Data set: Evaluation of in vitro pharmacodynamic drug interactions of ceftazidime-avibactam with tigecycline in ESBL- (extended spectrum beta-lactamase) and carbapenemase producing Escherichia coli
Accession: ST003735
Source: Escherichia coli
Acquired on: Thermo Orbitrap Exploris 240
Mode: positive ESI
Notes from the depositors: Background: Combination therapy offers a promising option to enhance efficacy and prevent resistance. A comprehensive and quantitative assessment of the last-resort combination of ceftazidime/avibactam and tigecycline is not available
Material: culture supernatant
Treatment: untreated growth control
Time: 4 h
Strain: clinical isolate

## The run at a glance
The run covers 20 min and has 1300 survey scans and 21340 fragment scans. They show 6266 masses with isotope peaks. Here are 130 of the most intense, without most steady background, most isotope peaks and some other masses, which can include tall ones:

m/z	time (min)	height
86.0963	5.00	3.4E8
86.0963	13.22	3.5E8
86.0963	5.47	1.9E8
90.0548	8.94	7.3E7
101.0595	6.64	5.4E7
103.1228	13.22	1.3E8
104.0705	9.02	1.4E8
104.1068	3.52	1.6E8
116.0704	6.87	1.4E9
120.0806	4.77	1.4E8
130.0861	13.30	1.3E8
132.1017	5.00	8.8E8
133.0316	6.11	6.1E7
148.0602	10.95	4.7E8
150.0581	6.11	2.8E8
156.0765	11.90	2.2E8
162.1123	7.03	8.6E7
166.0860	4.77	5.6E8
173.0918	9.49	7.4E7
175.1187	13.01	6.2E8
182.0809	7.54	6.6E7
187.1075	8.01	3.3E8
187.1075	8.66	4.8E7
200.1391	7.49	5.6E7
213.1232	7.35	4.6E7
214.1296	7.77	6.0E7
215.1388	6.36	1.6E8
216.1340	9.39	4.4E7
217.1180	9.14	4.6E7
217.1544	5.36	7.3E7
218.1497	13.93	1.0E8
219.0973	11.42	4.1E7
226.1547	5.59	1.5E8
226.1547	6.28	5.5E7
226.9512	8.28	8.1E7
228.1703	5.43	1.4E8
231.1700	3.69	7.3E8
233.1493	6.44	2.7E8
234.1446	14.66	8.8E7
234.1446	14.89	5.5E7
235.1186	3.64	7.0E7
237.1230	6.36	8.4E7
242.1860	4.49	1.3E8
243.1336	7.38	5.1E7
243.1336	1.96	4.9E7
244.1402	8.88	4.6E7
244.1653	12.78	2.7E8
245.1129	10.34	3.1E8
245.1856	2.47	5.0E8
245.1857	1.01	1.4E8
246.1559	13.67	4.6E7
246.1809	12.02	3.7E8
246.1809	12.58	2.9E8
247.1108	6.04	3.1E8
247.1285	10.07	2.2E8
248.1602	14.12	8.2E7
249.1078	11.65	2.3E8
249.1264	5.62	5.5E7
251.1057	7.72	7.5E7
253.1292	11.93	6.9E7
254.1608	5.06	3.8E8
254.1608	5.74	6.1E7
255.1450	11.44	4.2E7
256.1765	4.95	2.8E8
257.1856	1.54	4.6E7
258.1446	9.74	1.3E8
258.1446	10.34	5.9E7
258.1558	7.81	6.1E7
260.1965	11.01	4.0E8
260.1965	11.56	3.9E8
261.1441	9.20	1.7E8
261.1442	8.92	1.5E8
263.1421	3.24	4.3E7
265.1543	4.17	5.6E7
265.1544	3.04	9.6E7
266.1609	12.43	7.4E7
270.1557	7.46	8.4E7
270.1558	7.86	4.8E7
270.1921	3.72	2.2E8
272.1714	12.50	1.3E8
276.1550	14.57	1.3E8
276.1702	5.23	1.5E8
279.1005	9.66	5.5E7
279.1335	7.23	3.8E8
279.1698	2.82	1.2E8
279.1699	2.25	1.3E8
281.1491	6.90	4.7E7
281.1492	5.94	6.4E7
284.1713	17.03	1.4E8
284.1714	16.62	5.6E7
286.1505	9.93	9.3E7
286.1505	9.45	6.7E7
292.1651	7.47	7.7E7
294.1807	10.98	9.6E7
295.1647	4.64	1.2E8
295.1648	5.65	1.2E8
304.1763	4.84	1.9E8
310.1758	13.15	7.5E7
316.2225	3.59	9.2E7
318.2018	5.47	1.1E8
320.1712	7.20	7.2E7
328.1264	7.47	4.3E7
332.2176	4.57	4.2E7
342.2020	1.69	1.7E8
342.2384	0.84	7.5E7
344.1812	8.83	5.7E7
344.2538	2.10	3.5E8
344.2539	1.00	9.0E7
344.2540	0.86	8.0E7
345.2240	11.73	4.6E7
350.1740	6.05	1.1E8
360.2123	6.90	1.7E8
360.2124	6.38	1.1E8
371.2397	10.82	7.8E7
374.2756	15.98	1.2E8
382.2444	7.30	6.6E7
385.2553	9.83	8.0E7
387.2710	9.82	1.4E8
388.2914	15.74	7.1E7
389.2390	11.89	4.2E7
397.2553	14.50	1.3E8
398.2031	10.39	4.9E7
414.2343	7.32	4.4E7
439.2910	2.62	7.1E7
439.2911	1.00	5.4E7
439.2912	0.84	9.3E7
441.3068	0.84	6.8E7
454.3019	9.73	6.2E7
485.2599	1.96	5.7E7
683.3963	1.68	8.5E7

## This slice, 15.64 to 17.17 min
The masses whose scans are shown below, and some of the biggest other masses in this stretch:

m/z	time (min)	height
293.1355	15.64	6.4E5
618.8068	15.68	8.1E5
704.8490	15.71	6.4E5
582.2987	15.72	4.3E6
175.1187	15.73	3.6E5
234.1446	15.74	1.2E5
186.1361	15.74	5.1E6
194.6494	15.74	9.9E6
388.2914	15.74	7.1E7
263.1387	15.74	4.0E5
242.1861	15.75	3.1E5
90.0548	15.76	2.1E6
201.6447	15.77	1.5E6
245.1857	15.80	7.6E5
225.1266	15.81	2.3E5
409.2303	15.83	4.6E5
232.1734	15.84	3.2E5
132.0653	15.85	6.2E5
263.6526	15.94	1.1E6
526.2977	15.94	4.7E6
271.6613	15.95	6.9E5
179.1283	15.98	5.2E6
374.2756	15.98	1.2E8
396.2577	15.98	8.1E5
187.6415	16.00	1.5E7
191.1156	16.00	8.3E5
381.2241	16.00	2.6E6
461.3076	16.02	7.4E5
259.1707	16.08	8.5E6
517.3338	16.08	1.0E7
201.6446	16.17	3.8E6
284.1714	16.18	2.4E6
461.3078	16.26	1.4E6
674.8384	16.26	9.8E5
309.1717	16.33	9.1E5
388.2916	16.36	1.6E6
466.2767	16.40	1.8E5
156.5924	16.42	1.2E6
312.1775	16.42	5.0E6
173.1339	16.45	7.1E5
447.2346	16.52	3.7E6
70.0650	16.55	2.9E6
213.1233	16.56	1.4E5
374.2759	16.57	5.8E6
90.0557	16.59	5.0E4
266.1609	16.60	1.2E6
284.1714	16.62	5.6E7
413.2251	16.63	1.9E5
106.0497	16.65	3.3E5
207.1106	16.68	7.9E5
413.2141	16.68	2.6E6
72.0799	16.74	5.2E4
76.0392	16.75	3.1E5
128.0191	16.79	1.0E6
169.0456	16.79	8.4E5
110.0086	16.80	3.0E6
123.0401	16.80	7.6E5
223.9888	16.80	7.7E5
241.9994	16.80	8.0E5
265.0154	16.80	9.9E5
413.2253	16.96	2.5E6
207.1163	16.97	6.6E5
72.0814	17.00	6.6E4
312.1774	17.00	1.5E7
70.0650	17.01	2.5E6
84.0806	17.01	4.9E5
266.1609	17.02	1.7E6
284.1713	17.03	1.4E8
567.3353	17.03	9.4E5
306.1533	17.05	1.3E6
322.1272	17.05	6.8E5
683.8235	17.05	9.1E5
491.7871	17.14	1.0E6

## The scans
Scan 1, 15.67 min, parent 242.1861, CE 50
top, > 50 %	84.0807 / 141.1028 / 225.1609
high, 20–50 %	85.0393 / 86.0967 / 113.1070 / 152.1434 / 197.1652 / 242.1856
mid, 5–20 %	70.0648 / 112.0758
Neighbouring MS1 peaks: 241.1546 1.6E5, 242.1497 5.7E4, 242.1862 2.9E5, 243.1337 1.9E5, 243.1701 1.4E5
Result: Likely formula C12H23N3O2 ([M+H]+, ion C12H24N3O2+). Estimated probability 0.74.
Possible structures for C12H23N3O2 [M+H]+ (probability): 3-(4-aminobutyl)-6-(2-methylpropyl)piperazine-2,5-dione, CC(C)CC1NC(=O)C(CCCCN)NC1=O (34%) | 3-(4-aminobutyl)-6-[(2S)-butan-2-yl]piperazine-2,5-dione, CCC(C)C1NC(=O)C(CCCCN)NC1=O (in silico) (12%) | none of these (54%)
Peak formulas, by exact mass: 70.0648: C4H8N+ | 84.0807: C5H10N+ | 85.0393: C3H5N2O+ | 86.0967: C5H12N+ | 112.0758: C6H10NO+ | 113.1070: C6H13N2+ | 141.1028: C7H13N2O+ | 152.1434: C10H18N+ (loss of C2H6N2O2) | 197.1652: C11H21N2O+ (loss of CH3NO) | 242.1856: C12H24N3O2+ precursor

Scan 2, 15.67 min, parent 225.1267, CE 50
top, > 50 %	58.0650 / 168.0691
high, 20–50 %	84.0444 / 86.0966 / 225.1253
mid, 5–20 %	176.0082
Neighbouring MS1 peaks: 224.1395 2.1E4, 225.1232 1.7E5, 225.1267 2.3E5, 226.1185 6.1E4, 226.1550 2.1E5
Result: Ion formula probably C8H21N2O3S+. Estimated probability 0.60.
Possible structures for C8H21N2O3S [M]+ (probability): 3-aminopropyl-dimethyl-(3-sulfopropyl)azanium, C[N+](C)(CCCN)CCCS(=O)(=O)O (24%) | none of these (76%)
Peak formulas, by exact mass: 58.0650: C3H8N+ | 84.0444: C4H6NO+ | 86.0966: C5H12N+ | 168.0691: C5H14NO3S+ (loss of C3H7N) | 225.1253: C8H21N2O3S+ precursor

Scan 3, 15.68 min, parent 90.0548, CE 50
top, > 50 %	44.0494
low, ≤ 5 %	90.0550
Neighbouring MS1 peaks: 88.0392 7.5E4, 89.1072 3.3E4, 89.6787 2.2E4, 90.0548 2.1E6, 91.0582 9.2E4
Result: Tentatively Alanine, CC(N)C(=O)O (C3H7NO2, [M+H]+). Estimated probability 0.51. Class: Carboxylic acids and derivatives.
Possible structures for C3H7NO2 [M+H]+ (probability): Alanine, CC(N)C(=O)O (51%) | Sarcosine, CNCC(=O)O (13%) | none of these (36%)
Peak formulas, by exact mass: 44.0494: C2H6N+ (loss of CH2O2) | 90.0550: C3H8NO2+ precursor

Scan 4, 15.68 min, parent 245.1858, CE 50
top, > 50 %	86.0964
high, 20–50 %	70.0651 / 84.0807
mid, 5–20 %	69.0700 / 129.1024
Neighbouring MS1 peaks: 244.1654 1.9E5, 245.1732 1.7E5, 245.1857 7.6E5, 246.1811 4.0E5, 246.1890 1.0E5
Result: Tentatively H-Leu-Ile-OH, CCC(C)C(NC(=O)C(N)CC(C)C)C(=O)O or a related isomer (C12H24N2O3, [M+H]+). Estimated probability 0.56. Class: Carboxylic acids and derivatives.
Peak formulas, by exact mass: 69.0700: C5H9+ | 70.0651: C4H8N+ | 84.0807: C5H10N+ | 86.0964: C5H12N+ | 129.1024: C6H13N2O+

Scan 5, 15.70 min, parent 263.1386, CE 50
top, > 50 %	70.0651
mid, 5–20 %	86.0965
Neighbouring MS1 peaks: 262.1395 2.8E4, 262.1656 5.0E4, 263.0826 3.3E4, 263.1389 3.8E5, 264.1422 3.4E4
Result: Ion formula probably C14H19N2O3+. Estimated probability 0.80.
Peak formulas, by exact mass: 70.0651: C4H8N+ | 86.0965: C5H12N+

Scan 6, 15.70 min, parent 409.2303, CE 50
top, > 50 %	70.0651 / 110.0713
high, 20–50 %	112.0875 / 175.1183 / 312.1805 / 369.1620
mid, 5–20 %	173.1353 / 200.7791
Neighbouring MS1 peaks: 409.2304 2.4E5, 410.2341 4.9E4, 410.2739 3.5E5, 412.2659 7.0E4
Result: Likely formula C17H28N8O4 ([M+H]+, ion C17H29N8O4+). Estimated probability 0.97.
Possible structures for C17H28N8O4 [M+H]+ (probability): NC(N)=NCCCC(NC(=O)C(Cc1cnc[nH]1)NC(=O)C1CCCN1)C(=O)O (16%) | NC(N)=NCCCC(N)C(=O)NC(Cc1cnc[nH]1)C(=O)N1CCCC1C(=O)O (8%) | none of these (76%)
Peak formulas, by exact mass: 70.0651: C4H8N+ | 110.0713: C5H8N3+ | 112.0875: C5H10N3+ | 175.1183: C6H15N4O2+ | 312.1805: C15H20N8+•

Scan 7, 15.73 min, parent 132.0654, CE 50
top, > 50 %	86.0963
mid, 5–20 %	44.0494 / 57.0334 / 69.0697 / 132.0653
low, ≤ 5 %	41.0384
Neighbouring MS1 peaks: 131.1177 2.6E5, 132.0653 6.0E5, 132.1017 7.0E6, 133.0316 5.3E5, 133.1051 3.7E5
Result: The ion is C5H10NO3+. Some main peaks are unassigned, so the spectrum may be mixed. The spectrum may be mixed.

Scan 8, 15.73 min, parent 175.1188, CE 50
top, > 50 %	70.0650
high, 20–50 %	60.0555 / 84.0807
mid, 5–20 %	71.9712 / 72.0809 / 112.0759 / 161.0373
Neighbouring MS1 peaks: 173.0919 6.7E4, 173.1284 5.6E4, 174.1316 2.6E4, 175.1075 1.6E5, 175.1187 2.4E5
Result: [M+H]+ of C6H14N4O2, probably Arginine, NC(N)=NCCCC(N)C(=O)O. Estimated probability 0.74. Class: Carboxylic acids and derivatives.
Possible structures for C6H14N4O2 [M+H]+ (probability): Arginine, NC(N)=NCCCC(N)C(=O)O (74%) | none of these (26%)
Peak formulas, by exact mass: 70.0650: C4H8N+ | 72.0809: C4H10N+ | 84.0807: C5H10N+ (loss of CH5N3O2)

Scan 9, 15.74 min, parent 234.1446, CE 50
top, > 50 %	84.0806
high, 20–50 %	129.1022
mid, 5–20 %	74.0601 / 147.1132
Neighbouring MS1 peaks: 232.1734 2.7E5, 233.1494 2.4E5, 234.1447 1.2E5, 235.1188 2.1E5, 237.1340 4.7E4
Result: Tentatively Seryl-lysine, NCCCCC(NC(=O)C(N)CO)C(=O)O or a related isomer (C9H19N3O4, [M+H]+). Estimated probability 0.51. Class: Carboxylic acids and derivatives.
Peak formulas, by exact mass: 74.0601: C3H8NO+ | 84.0806: C5H10N+ | 129.1022: C6H13N2O+ | 147.1132: C6H15N2O2+ (loss of C3H5NO2)

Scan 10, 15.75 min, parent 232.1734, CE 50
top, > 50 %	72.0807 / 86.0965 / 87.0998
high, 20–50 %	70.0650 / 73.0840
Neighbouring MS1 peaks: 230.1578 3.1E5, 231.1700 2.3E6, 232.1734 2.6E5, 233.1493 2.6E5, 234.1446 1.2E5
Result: Tentatively ValylIsoleucine, CCC(C)C(NC(=O)C(N)C(C)C)C(=O)O or a related isomer (C11H22N2O3, [M+H]+). Estimated probability 0.51. Class: Carboxylic acids and derivatives. What was isolated is the M+1 isotope of that ion.

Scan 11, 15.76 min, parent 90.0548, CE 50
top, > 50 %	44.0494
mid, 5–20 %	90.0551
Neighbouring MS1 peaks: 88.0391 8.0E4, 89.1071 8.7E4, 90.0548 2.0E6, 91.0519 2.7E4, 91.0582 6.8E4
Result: Tentatively Alanine, CC(N)C(=O)O (C3H7NO2, [M+H]+). Estimated probability 0.51. Class: Carboxylic acids and derivatives.
Possible structures for C3H7NO2 [M+H]+ (probability): Alanine, CC(N)C(=O)O (51%) | Sarcosine, CNCC(=O)O (13%) | none of these (36%)
Peak formulas, by exact mass: 44.0494: C2H6N+ (loss of CH2O2) | 90.0551: C3H8NO2+ precursor

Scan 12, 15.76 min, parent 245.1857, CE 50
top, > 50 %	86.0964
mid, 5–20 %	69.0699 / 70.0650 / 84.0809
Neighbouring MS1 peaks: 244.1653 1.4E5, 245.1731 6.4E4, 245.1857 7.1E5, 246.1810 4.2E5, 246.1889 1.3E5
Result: Tentatively H-Leu-Ile-OH, CCC(C)C(NC(=O)C(N)CC(C)C)C(=O)O or a related isomer (C12H24N2O3, [M+H]+). Estimated probability 0.57. Class: Carboxylic acids and derivatives.
Peak formulas, by exact mass: 69.0699: C5H9+ | 70.0650: C4H8N+ | 84.0809: C5H10N+ | 86.0964: C5H12N+

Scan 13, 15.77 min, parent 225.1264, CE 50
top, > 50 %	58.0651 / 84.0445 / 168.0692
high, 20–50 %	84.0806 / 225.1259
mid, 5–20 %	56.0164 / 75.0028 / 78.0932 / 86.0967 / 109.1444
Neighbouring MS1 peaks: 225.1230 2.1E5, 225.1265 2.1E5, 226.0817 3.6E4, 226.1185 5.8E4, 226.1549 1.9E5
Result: Likely formula C8H20N2O3S ([M+H]+, ion C8H21N2O3S+). Estimated probability 0.73.
Peak formulas, by exact mass: 58.0651: C3H8N+ | 84.0445: C4H6NO+ | 84.0806: C5H10N+ | 86.0967: C5H12N+ | 168.0692: C5H14NO3S+ (loss of C3H7N) | 225.1259: C8H21N2O3S+ precursor

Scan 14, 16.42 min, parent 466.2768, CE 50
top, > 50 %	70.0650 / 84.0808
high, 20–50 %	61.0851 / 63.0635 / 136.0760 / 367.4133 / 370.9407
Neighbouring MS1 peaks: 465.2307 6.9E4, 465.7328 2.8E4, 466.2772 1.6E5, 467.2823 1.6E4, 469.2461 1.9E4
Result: Fragments with one fitting formula: 84.0808 C5H10N+, 70.0650 C4H8N+. Commonly read as 84.0808 (lysine or pipecolate immonium), 70.0650 (proline immonium), though other structures fit.

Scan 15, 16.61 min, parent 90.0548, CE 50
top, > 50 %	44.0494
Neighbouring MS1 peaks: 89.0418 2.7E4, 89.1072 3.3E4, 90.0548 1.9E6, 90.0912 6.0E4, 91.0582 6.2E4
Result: Tentatively Alanine, CC(N)C(=O)O (C3H7NO2, [M+H]+). Estimated probability 0.51. Class: Carboxylic acids and derivatives.
Possible structures for C3H7NO2 [M+H]+ (probability): Alanine, CC(N)C(=O)O (51%) | Sarcosine, CNCC(=O)O (13%) | none of these (36%)
Peak formulas, by exact mass: 44.0494: C2H6N+ (loss of CH2O2)

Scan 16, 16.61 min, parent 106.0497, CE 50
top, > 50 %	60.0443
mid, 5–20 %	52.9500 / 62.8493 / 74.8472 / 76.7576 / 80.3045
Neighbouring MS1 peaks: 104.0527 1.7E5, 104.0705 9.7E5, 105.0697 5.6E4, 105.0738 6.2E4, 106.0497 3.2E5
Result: Likely formula C3H7NO3 ([M+H]+, ion C3H8NO3+). Estimated probability 0.89.
Possible structures for C3H7NO3 [M+H]+ (probability): SERINE, NC(CO)C(=O)O (15%) | none of these (85%)
Peak formulas, by exact mass: 60.0443: C2H6NO+ (loss of CH2O2)

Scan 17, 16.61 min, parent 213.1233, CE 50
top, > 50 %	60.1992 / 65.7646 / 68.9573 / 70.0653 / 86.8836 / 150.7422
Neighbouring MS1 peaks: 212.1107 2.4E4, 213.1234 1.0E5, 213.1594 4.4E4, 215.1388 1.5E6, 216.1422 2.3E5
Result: The ion is C10H17N2O3+. This scan alone may not settle the call. Some main peaks are unassigned, so the spectrum may be mixed.

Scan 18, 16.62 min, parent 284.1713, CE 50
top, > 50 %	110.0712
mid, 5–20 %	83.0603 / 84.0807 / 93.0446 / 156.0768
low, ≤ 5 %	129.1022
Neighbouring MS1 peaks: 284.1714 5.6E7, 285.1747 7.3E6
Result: Tentatively Histidinyl-Lysine, NCCCCC(NC(=O)C(N)Cc1c[nH]cn1)C(=O)O or a related isomer (C12H21N5O3, [M+H]+). Estimated probability 0.51. Class: Carboxylic acids and derivatives.
Possible structures for C12H21N5O3 [M+H]+ (probability): Histidinyl-Lysine, NCCCCC(NC(=O)C(N)Cc1c[nH]cn1)C(=O)O (33%) | lysylhistidine, NCCCCC(N)C(=O)NC(Cc1cnc[nH]1)C(=O)O (14%) | none of these (53%)
Peak formulas, by exact mass: 83.0603: C4H7N2+ | 84.0807: C5H10N+ | 93.0446: C5H5N2+ | 110.0712: C5H8N3+ | 129.1022: C6H13N2O+ | 156.0768: C6H10N3O2+

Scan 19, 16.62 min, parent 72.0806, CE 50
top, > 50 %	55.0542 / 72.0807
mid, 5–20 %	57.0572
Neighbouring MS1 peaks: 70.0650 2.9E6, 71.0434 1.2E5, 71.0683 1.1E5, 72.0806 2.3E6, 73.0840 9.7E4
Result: The ion is C4H10N+. Estimated probability 1.00.
Peak formulas, by exact mass: 55.0542: C4H7+ (loss of NH3) | 72.0807: C4H10N+ precursor

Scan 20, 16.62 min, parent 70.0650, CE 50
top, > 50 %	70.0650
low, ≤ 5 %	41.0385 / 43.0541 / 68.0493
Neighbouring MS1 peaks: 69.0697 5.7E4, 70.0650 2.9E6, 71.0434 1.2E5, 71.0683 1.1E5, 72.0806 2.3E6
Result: The ion is C4H8N+. Estimated probability 0.99.
Peak formulas, by exact mass: 41.0385: C3H5+ (loss of CH3N) | 43.0541: C3H7+ (loss of HCN) | 70.0650: C4H8N+ precursor

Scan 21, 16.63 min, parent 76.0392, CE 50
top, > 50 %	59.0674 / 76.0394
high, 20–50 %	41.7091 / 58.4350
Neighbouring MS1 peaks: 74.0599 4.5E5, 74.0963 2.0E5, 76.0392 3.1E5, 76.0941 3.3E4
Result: Ion formula probably C2H6NO2+. This scan alone may not settle the call.

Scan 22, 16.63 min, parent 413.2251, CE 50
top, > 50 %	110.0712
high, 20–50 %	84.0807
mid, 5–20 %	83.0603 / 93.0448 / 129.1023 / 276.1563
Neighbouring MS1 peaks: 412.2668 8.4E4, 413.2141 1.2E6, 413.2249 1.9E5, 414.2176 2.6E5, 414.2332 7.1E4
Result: Ion formula probably C16H29N8O5+. Estimated probability 0.61. The spectrum may be mixed.
Peak formulas, by exact mass: 83.0603: C4H7N2+ | 84.0807: C5H10N+ | 93.0448: C5H5N2+ | 110.0712: C5H8N3+ | 129.1023: C6H13N2O+ | 276.1563: C12H18N7O+

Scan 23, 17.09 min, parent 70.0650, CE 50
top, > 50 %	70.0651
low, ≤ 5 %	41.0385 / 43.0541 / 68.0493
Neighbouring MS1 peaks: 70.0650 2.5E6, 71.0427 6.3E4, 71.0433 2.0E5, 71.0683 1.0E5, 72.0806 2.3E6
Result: The ion is C4H8N+. Possibly formed in the source. Estimated probability 0.99.
Peak formulas, by exact mass: 41.0385: C3H5+ (loss of CH3N) | 43.0541: C3H7+ (loss of HCN) | 70.0651: C4H8N+ precursor

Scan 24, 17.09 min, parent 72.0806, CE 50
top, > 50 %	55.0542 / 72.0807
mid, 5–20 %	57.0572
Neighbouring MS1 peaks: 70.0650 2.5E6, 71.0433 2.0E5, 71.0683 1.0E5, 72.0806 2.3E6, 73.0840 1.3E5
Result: The ion is C4H10N+. Estimated probability 1.00.
Peak formulas, by exact mass: 55.0542: C4H7+ (loss of NH3) | 72.0807: C4H10N+ precursor

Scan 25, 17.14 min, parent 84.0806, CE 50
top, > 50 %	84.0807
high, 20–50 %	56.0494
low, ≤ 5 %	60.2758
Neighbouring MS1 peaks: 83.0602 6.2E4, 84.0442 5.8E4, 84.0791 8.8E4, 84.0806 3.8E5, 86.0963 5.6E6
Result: The ion is C5H10N+. This scan alone may not settle the call. Estimated probability 0.98.
Possible structures for C5H11NO [M+H-H2O]+ (probability): Prolinol, OCC1CCCN1 (16%) | none of these (84%)
Peak formulas, by exact mass: 56.0494: C3H6N+ (loss of C2H4) | 84.0807: C5H10N+ precursor

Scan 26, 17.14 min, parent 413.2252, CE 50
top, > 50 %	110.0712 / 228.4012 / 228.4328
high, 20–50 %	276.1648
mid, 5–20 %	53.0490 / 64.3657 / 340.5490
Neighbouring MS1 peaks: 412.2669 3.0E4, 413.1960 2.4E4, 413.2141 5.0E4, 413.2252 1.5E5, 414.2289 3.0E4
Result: Ion formula probably C16H29N8O5+. This scan alone may not settle the call. Some main peaks are unassigned, so the spectrum may be mixed.

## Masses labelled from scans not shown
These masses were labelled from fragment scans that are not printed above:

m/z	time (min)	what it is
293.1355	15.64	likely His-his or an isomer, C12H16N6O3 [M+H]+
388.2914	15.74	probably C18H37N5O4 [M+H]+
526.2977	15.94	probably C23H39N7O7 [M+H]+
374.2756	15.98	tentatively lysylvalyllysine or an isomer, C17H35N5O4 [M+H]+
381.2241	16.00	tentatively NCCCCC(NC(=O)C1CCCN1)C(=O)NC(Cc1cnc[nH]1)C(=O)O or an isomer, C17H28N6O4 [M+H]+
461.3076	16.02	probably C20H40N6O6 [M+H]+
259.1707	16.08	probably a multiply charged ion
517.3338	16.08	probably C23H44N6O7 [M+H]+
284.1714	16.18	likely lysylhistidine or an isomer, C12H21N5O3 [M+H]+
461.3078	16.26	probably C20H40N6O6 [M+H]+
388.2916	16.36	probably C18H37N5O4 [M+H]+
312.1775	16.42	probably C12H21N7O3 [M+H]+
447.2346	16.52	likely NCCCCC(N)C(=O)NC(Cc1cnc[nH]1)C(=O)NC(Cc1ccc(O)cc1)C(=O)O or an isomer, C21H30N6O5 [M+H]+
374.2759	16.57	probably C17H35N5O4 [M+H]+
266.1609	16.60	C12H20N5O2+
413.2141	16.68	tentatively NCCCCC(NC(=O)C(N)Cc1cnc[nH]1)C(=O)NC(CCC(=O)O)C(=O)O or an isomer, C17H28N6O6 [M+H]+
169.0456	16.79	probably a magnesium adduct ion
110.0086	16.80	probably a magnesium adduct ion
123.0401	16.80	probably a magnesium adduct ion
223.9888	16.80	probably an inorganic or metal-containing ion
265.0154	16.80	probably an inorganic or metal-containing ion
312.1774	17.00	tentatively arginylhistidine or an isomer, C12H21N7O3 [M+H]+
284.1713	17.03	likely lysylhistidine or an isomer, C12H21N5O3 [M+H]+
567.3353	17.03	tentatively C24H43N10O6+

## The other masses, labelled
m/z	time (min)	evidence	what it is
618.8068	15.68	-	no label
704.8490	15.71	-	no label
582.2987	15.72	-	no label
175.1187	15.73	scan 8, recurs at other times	likely Arginine, C6H14N4O2 [M+H]+ (perhaps background, or a peak's tail)
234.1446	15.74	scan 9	tentatively Seryl-lysine or an isomer, C9H19N3O4 [M+H]+
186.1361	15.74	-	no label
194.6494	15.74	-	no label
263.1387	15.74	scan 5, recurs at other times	tentatively C14H19N2O3+ (perhaps background, or a peak's tail)
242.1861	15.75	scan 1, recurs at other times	probably C12H23N3O2 [M+H]+ (perhaps background, or a peak's tail)
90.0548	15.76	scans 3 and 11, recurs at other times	tentatively Alanine, C3H7NO2 [M+H]+ (perhaps background, or a peak's tail)
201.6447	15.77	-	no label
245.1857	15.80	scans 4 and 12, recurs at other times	tentatively H-Leu-Ile-OH or an isomer, C12H24N2O3 [M+H]+ (perhaps background, or a peak's tail)
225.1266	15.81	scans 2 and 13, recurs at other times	probably C8H20N2O3S [M+H]+ (perhaps background, or a peak's tail)
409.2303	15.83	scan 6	probably C17H28N8O4 [M+H]+
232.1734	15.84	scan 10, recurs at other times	perhaps an isotope peak of C11H23N2O3+ (perhaps background, or a peak's tail)
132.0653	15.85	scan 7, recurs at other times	probably C5H10NO3+ (the spectrum may be mixed) (perhaps background, or a peak's tail)
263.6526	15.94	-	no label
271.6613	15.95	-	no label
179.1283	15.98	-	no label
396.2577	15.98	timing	probably [M+Na]+ of the molecule that gives 374.2756 (tentatively lysylvalyllysine or an isomer)
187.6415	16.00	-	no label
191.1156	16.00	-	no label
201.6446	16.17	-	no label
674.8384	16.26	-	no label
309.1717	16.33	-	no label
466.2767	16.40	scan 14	no label
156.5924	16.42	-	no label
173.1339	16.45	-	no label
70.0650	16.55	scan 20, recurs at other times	C4H8N+ (perhaps background, or a peak's tail)
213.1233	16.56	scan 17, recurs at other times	probably C10H17N2O3+ (the spectrum may be mixed) (perhaps background, or a peak's tail)
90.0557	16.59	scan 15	tentatively Alanine, C3H7NO2 [M+H]+
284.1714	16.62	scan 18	tentatively Histidinyl-Lysine or an isomer, C12H21N5O3 [M+H]+
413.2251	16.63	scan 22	tentatively C16H29N8O5+ (the spectrum may be mixed)
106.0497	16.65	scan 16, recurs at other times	probably C3H7NO3 [M+H]+ (perhaps background, or a peak's tail)
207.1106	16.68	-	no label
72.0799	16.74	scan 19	C4H10N+
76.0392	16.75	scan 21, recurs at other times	tentatively C2H6NO2+ (perhaps background, or a peak's tail)
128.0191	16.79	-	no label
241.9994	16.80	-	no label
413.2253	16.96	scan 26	tentatively C16H29N8O5+ (the spectrum may be mixed)
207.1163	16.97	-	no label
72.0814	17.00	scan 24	C4H10N+
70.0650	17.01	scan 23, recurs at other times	C4H8N+ (perhaps background, or a peak's tail)
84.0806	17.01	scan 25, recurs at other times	probably C5H10N+ (perhaps background, or a peak's tail)
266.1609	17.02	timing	probably [M+H-H2O]+ of the molecule that gives 284.1713 (likely lysylhistidine or an isomer)
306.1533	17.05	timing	probably [M+Na]+ of the molecule that gives 284.1713 (likely lysylhistidine or an isomer)
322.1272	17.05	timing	probably [M+K]+ of the molecule that gives 284.1713 (likely lysylhistidine or an isomer)
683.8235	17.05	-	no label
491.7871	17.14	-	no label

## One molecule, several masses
- At 15.98 min, 2 masses probably come from one molecule, tentatively lysylvalyllysine or an isomer (C17H35N5O4): 374.2756 [M+H]+ and 396.2577 [M+Na]+.
- At 17.03 min, 4 masses probably come from one molecule, likely lysylhistidine or an isomer (C12H21N5O3): 284.1713 [M+H]+, 306.1533 [M+Na]+, 322.1272 [M+K]+ and 266.1609 [M+H-H2O]+.